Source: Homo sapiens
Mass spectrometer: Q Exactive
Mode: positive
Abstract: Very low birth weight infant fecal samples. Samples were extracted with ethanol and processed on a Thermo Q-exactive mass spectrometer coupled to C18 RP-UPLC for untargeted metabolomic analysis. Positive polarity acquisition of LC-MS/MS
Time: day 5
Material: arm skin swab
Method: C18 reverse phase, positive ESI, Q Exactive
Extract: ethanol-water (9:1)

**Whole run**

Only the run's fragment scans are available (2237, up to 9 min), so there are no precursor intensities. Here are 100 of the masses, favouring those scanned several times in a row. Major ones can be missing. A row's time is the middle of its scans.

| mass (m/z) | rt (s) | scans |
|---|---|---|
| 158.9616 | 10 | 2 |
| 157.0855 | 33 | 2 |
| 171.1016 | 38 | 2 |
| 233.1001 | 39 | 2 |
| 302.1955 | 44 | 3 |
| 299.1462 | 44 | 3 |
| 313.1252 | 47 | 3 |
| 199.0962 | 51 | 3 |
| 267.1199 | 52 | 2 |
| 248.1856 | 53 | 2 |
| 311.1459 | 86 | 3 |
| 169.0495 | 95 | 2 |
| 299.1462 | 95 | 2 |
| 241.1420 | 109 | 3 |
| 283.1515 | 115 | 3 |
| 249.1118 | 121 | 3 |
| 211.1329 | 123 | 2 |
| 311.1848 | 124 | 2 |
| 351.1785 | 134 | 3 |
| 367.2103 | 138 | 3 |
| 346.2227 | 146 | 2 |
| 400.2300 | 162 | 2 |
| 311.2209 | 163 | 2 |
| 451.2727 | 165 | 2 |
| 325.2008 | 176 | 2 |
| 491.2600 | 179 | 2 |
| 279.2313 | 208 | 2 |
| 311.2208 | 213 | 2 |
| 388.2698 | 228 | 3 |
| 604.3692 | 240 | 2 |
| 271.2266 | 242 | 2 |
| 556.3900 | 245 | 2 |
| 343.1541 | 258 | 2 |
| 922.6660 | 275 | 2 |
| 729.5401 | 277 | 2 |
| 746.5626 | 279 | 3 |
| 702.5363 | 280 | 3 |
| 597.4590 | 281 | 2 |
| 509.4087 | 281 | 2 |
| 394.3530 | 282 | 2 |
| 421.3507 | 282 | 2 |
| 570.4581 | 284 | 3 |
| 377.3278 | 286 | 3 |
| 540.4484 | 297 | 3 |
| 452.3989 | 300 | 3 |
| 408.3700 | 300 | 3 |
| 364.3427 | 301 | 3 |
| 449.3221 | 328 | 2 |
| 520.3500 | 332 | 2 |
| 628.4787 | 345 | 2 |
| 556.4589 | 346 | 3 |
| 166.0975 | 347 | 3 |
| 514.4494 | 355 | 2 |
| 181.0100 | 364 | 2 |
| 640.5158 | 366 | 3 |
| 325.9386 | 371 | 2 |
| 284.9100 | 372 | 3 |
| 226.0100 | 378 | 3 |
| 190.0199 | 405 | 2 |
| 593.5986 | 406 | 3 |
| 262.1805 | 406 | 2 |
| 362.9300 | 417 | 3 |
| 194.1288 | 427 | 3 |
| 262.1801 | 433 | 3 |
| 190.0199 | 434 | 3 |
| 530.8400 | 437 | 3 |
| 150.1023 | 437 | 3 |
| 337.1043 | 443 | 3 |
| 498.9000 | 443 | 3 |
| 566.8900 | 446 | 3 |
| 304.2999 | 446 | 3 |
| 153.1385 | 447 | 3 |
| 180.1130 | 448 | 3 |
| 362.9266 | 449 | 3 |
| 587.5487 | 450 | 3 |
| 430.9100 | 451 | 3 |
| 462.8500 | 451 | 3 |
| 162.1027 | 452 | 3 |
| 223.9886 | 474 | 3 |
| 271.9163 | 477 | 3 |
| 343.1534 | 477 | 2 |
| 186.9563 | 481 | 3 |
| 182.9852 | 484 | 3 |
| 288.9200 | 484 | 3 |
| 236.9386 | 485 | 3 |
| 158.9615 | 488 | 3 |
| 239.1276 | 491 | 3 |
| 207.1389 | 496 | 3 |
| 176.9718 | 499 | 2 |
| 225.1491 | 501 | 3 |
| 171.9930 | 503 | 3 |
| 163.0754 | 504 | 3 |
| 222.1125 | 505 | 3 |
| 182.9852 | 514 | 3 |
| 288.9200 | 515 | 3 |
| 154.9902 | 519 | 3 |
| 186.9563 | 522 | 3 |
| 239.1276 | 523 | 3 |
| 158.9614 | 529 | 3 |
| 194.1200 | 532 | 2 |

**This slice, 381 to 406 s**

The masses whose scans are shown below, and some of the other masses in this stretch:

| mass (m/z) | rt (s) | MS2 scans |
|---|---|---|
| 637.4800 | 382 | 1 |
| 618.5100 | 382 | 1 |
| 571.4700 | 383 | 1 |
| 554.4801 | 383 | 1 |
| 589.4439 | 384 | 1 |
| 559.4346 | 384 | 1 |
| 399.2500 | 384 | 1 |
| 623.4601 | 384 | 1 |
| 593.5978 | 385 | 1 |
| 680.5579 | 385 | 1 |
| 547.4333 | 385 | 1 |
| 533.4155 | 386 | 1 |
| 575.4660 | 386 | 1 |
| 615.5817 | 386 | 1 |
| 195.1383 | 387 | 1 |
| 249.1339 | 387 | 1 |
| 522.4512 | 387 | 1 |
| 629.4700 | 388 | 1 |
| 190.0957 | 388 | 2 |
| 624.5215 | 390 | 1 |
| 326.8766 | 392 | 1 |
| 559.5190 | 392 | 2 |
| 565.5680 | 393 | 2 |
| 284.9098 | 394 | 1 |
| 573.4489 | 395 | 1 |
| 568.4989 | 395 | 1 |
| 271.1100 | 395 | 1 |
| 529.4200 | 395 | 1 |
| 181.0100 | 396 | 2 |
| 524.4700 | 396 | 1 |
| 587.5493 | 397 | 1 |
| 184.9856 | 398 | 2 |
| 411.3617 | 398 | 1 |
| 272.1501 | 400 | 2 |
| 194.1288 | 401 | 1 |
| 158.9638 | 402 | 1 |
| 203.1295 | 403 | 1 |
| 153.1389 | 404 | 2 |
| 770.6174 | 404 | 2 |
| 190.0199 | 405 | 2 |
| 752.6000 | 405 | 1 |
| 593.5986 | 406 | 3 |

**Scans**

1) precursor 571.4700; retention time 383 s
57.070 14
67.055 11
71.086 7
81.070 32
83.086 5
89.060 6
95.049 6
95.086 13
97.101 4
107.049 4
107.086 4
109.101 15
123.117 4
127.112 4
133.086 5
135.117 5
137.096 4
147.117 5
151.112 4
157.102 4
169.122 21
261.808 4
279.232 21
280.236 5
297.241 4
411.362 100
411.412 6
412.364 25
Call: Small ions: 147.117 C11H15+, 135.117 C10H15+, 109.101 C8H13+, 95.086 C7H11+, 89.060 C4H9O2+, 81.070 C6H9+, 71.086 C5H11+, 67.055 C5H7+, 57.070 C4H9+. Tentative formulas, best first: C32H63N2O6+, score 0.21. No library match.

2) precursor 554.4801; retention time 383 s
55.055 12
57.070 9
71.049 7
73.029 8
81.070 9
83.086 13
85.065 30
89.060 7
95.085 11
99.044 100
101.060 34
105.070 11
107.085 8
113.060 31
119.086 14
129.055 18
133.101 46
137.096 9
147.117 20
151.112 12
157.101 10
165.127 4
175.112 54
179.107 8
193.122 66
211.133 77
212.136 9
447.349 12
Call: Small ions: 147.117 C11H15+, 133.101 C10H13+, 119.086 C9H11+, 107.085 C8H11+, 105.070 C8H9+, 95.085 C7H11+, 89.060 C4H9O2+, 83.086 C6H11+, 81.070 C6H9+, 73.029 C3H5O2+, 57.070 C4H9+, 55.055 C4H7+. Tentative formulas, best first: C33H64NO5+, score 0.47. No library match.

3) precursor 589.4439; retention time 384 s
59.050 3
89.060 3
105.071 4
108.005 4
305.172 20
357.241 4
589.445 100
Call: Small ions: 105.071 C8H9+, 89.060 C4H9O2+, 59.050 C3H7O+. Commonly read as 89.060 (polyethylene glycol unit), though other structures fit. Tentative formulas, best first: C31H61N2O8+, score 0.09. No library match.

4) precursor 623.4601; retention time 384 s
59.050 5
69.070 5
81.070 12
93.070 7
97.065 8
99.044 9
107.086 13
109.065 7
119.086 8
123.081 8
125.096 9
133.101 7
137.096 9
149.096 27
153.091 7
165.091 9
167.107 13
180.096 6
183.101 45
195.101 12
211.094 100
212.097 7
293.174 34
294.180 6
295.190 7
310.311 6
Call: Small ions: 133.101 C10H13+, 119.086 C9H11+, 107.086 C8H11+, 93.070 C7H9+, 81.070 C6H9+, 69.070 C5H9+. Formula: undetermined. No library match.

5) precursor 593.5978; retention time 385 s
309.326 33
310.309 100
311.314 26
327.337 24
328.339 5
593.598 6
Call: [M+H]+ of C38H76N2O2; probably CCCCCCCCCCCCCCCCCC(=O)NCCNC(=O)CCCCCCCCCCCCCCCCC or a near isomer. (p = 0.75). Class: Fatty Acyls.
Peaks: 309.326: C20H41N2+; 310.309: C20H40NO+; 327.337: C20H43N2O+; 593.598: C38H77N2O2+ (precursor)

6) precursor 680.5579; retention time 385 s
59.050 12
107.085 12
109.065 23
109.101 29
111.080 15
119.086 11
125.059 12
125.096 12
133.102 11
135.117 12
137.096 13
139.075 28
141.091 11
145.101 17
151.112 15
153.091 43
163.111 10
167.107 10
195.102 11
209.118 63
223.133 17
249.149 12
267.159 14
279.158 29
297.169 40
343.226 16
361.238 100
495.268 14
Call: Tentative formulas, best first: C37H79NO7P+, score 0.51; C44H74NO4+, score 0.15. If right, neutral C37H78NO7P, [M+H]+. Under C37H79NO7P+: fragments: 279.158 C16H23O4+, 267.159 C15H23O4+, 249.149 C15H21O3+, 223.133 C13H19O3+, 209.118 C12H17O3+, 195.102 C11H15O3+, 167.107 C10H15O2+, 163.111 C11H15O+, 153.091 C9H13O2+, 151.112 C10H15O+, 145.101 C11H13+, 141.091 C8H13O2+, 139.075 C8H11O2+, 137.096 C9H13O+, 135.117 C10H15+, 133.102 C10H13+, 125.059 C7H9O2+, 119.086 C9H11+, 111.080 C7H11O+, 109.101 C8H13+, 109.065 C7H9O+, 107.085 C8H11+, 59.050 C3H7O+. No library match.

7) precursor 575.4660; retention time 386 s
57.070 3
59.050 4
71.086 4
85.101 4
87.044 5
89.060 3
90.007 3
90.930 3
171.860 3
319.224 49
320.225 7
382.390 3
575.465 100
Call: Likely formula C34H64O5 ([M+Na]+, ion C34H64NaO5+). Another ion of the same compound would help confirm this. (p = 0.75).
Peaks: 57.070: C4H9+; 59.050: C3H7O+; 71.086: C5H11+; 85.101: C6H13+; 87.044: C4H7O2+; 319.224: C18H32NaO3+; 575.465: C34H64NaO5+ (precursor)

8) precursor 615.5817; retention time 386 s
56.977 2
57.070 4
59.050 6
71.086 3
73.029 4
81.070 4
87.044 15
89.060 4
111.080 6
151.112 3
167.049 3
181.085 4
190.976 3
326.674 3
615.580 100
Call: Appears at about the same time as scan 5, and together they fit one molecule, C38H76N2O2, as [M+H]+ there and [M+Na]+ here. [M+Na]+ of C38H76N2O2; probably CCCCCCCCCCCCCCCCCC(=O)NCCNC(=O)CCCCCCCCCCCCCCCCC or a near isomer. Another ion of the same compound would help confirm this. (p = 0.70).
Peaks: 57.070: C4H9+; 59.050: C3H7O+; 71.086: C5H11+; 73.029: C3H5O2+; 81.070: C6H9+; 87.044: C4H7O2+; 111.080: C7H11O+; 151.112: C10H15O+; 615.580: C38H76N2NaO2+ (precursor)

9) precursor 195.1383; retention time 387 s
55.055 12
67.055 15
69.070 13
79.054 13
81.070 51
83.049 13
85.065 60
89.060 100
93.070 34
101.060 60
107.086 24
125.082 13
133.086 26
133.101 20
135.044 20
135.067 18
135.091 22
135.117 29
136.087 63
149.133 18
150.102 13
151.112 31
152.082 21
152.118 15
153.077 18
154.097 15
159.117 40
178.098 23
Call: Likely formula C12H18O2 ([M+H]+, ion C12H19O2+). (p = 0.75).
Peaks: 55.055: C4H7+; 67.055: C5H7+; 69.070: C5H9+; 79.054: C6H7+; 81.070: C6H9+; 83.049: C5H7O+; 85.065: C5H9O+; 93.070: C7H9+; 101.060: C5H9O2+; 107.086: C8H11+; 133.101: C10H13+; 135.117: C10H15+; 149.133: C11H17+; 151.112: C10H15O+; 159.117: C12H15+

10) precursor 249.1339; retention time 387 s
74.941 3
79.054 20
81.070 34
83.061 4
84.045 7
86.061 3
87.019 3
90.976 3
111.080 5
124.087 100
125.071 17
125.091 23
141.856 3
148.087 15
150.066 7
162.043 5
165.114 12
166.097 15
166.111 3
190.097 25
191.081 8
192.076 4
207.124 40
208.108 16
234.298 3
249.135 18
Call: Best ion formula, uncertain: C12H17N4O2+. Another ion of the same compound would help confirm this. (p = 0.81).
Peaks: 79.054: C6H7+; 81.070: C6H9+; 83.061: C4H7N2+; 84.045: C4H6NO+; 111.080: C7H11O+; 124.087: C6H10N3+; 125.071: C6H9N2O+; 148.087: C8H10N3+; 150.066: C7H8N3O+; 165.114: C8H13N4+; 166.097: C8H12N3O+; 190.097: C10H12N3O+; 191.081: C10H11N2O2+; 192.076: C9H10N3O2+; 207.124: C10H15N4O+; 208.108: C10H14N3O2+; 249.135: C12H17N4O2+ (precursor)

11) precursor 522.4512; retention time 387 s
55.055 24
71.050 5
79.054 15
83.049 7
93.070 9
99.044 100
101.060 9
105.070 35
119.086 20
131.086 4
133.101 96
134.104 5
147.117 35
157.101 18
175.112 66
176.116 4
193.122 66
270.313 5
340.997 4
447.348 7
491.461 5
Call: Tentative formulas, best first: C32H60NO4+, score 0.73. Under C32H60NO4+: fragments: 193.122 C12H17O2+, 175.112 C12H15O+, 157.101 C12H13+, 147.117 C11H15+, 133.101 C10H13+, 131.086 C10H11+, 119.086 C9H11+, 105.070 C8H9+, 101.060 C5H9O2+, 99.044 C5H7O2+, 93.070 C7H9+, 83.049 C5H7O+, 79.054 C6H7+, 71.050 C4H7O+, 55.055 C4H7+. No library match.

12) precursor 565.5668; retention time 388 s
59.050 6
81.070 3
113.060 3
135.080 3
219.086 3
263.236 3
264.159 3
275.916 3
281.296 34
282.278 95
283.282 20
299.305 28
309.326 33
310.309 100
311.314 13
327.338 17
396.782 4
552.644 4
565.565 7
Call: [M+H]+ of C36H72N2O2; probably N-[2-(hexadecanoylamino)ethyl]octadecanamide, CCCCCCCCCCCCCCCCCC(=O)NCCNC(=O)CCCCCCCCCCCCCCC or a near isomer. (p = 0.73).
Peaks: 59.050: C3H7O+; 281.296: C18H37N2+; 282.278: C18H36NO+; 299.305: C18H39N2O+; 309.326: C20H41N2+; 310.309: C20H40NO+; 327.338: C20H43N2O+; 565.565: C36H73N2O2+ (precursor)

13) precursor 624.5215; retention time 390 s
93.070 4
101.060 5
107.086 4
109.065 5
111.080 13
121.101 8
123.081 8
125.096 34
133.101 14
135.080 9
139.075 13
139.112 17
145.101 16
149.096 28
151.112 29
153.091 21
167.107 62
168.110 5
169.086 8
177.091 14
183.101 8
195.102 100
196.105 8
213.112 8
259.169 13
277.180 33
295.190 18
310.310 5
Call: Best ion formula, uncertain: C37H70NO6+. (p = 0.52).
Peaks: 93.070: C7H9+; 101.060: C5H9O2+; 109.065: C7H9O+; 111.080: C7H11O+; 133.101: C10H13+; 135.080: C9H11O+; 139.075: C8H11O2+; 139.112: C9H15O+; 145.101: C11H13+; 149.096: C10H13O+; 151.112: C10H15O+; 153.091: C9H13O2+; 167.107: C10H15O2+; 169.086: C9H13O3+; 177.091: C11H13O2+; 183.101: C10H15O3+; 195.102: C11H15O3+; 213.112: C11H17O4+; 259.169: C17H23O2+; 277.180: C17H25O3+; 295.190: C17H27O4+; 310.310: C20H40NO+

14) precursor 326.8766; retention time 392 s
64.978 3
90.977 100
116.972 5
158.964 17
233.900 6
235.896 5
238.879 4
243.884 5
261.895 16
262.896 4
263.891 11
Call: Reads as inorganic or metal-containing ion. (p = 0.80)

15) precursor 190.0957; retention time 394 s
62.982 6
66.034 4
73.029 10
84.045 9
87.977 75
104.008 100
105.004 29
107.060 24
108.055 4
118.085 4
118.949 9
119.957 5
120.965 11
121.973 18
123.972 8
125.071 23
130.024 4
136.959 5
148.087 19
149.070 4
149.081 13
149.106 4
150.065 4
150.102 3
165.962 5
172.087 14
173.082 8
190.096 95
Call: Small ions: 84.045 C4H6NO+. Formula: undetermined. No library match.

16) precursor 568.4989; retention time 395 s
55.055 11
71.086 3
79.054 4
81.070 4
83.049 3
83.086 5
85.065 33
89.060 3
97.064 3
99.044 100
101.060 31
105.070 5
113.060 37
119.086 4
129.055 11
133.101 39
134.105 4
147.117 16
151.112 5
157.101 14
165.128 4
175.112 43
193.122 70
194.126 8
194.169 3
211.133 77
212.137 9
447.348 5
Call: Small ions: 157.101 C12H13+, 147.117 C11H15+, 133.101 C10H13+, 83.086 C6H11+, 55.055 C4H7+. Formula: undetermined. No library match.

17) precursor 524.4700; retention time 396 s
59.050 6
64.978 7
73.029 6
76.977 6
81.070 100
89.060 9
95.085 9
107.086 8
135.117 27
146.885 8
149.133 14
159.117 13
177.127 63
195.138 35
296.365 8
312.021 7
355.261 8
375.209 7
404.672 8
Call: Small ions: 159.117 C12H15+, 149.133 C11H17+, 135.117 C10H15+, 107.086 C8H11+, 95.085 C7H11+, 89.060 C4H9O2+, 81.070 C6H9+, 73.029 C3H5O2+, 59.050 C3H7O+. Tentative formulas, best first: C32H62NO4+, score 0.35. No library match.

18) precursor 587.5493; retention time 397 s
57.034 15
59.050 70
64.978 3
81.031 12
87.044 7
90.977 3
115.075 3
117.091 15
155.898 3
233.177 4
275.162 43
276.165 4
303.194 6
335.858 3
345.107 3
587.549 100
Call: Elutes with scan 12, and together they fit one molecule, C36H72N2O2, as [M+H]+ there and [M+Na]+ here. Tentatively N-[2-(hexadecanoylamino)ethyl]octadecanamide, CCCCCCCCCCCCCCCCCC(=O)NCCNC(=O)CCCCCCCCCCCCCCC or a related isomer (C36H72N2O2, [M+Na]+). Another ion of the same compound would help confirm this. (p = 0.62).
Peaks: 57.034: C3H5O+; 59.050: C3H7O+; 81.031: C3H6NaO+; 87.044: C4H7O2+; 115.075: C6H11O2+; 117.091: C6H13O2+; 587.549: C36H72N2NaO2+ (precursor)

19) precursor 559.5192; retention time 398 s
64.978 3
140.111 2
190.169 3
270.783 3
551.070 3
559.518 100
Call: Best ion formula, uncertain: C34H68N2NaO2+. Another ion of the same compound would help confirm this.

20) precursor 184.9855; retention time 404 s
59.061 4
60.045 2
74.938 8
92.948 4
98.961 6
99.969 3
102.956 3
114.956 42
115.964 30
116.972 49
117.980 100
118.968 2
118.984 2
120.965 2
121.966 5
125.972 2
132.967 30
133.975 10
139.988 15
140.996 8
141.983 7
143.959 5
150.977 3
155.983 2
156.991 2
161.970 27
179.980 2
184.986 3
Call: Reads as inorganic or metal-containing ion. (p = 0.80)

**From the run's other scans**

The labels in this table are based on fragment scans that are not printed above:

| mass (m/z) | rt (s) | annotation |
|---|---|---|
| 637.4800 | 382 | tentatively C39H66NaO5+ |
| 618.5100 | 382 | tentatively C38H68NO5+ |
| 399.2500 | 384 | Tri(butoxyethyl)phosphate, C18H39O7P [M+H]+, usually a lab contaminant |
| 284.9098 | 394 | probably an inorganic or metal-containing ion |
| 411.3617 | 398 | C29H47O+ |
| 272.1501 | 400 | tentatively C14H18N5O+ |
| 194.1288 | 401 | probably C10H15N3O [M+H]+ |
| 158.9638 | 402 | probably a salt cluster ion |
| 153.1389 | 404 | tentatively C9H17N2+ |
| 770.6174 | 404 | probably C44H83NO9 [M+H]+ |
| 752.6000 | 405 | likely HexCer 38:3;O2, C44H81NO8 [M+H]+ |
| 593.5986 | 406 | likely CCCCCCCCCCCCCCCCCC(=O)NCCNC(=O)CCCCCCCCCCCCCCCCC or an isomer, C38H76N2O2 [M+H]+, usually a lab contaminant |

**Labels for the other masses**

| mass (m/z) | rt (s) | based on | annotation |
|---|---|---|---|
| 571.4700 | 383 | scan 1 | unlabelled |
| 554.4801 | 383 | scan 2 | unlabelled |
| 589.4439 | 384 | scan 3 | unlabelled |
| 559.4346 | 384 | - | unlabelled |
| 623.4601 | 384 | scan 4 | unlabelled |
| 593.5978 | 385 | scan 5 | likely CCCCCCCCCCCCCCCCCC(=O)NCCNC(=O)CCCCCCCCCCCCCCCCC or an isomer, C38H76N2O2 [M+H]+, usually a lab contaminant |
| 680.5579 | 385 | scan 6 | unlabelled |
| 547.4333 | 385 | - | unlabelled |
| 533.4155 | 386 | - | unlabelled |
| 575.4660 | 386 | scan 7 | probably C34H64O5 [M+Na]+ |
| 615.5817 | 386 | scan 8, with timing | probably [M+Na]+ of the molecule that gives 593.5978 (C38H76N2O2), usually a lab contaminant |
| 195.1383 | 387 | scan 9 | probably C12H18O2 [M+H]+ |
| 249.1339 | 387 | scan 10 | tentatively C12H17N4O2+ |
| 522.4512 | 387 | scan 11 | unlabelled |
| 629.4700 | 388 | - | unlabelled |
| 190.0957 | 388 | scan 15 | unlabelled |
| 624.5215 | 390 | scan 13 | tentatively C37H70NO6+ |
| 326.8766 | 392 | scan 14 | probably an inorganic or metal-containing ion |
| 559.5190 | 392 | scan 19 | tentatively C34H68N2NaO2+ |
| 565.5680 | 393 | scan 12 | likely N-[2-(hexadecanoylamino)ethyl]octadecanamide or an isomer, C36H72N2O2 [M+H]+, usually a lab contaminant |
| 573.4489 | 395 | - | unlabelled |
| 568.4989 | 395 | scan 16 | unlabelled |
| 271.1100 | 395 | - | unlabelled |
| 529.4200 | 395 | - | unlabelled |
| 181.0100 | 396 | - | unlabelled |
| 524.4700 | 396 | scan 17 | unlabelled |
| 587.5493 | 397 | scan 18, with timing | probably [M+Na]+ of the molecule that gives 565.5680 (likely N-[2-(hexadecanoylamino)ethyl]octadecanamide or an isomer), usually a lab contaminant |
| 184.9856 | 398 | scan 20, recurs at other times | probably an inorganic or metal-containing ion (perhaps background, or a peak's tail) |
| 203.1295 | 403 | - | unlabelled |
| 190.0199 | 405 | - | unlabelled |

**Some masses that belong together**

- At 385 s, 2 masses probably come from one molecule, likely CCCCCCCCCCCCCCCCCC(=O)NCCNC(=O)CCCCCCCCCCCCCCCCC or an isomer (C38H76N2O2), usually a lab contaminant: 593.5978 [M+H]+ and 615.5817 [M+Na]+.
- At 393 s, 2 masses probably come from one molecule, likely N-[2-(hexadecanoylamino)ethyl]octadecanamide or an isomer (C36H72N2O2), usually a lab contaminant: 565.5680 [M+H]+ and 587.5493 [M+Na]+.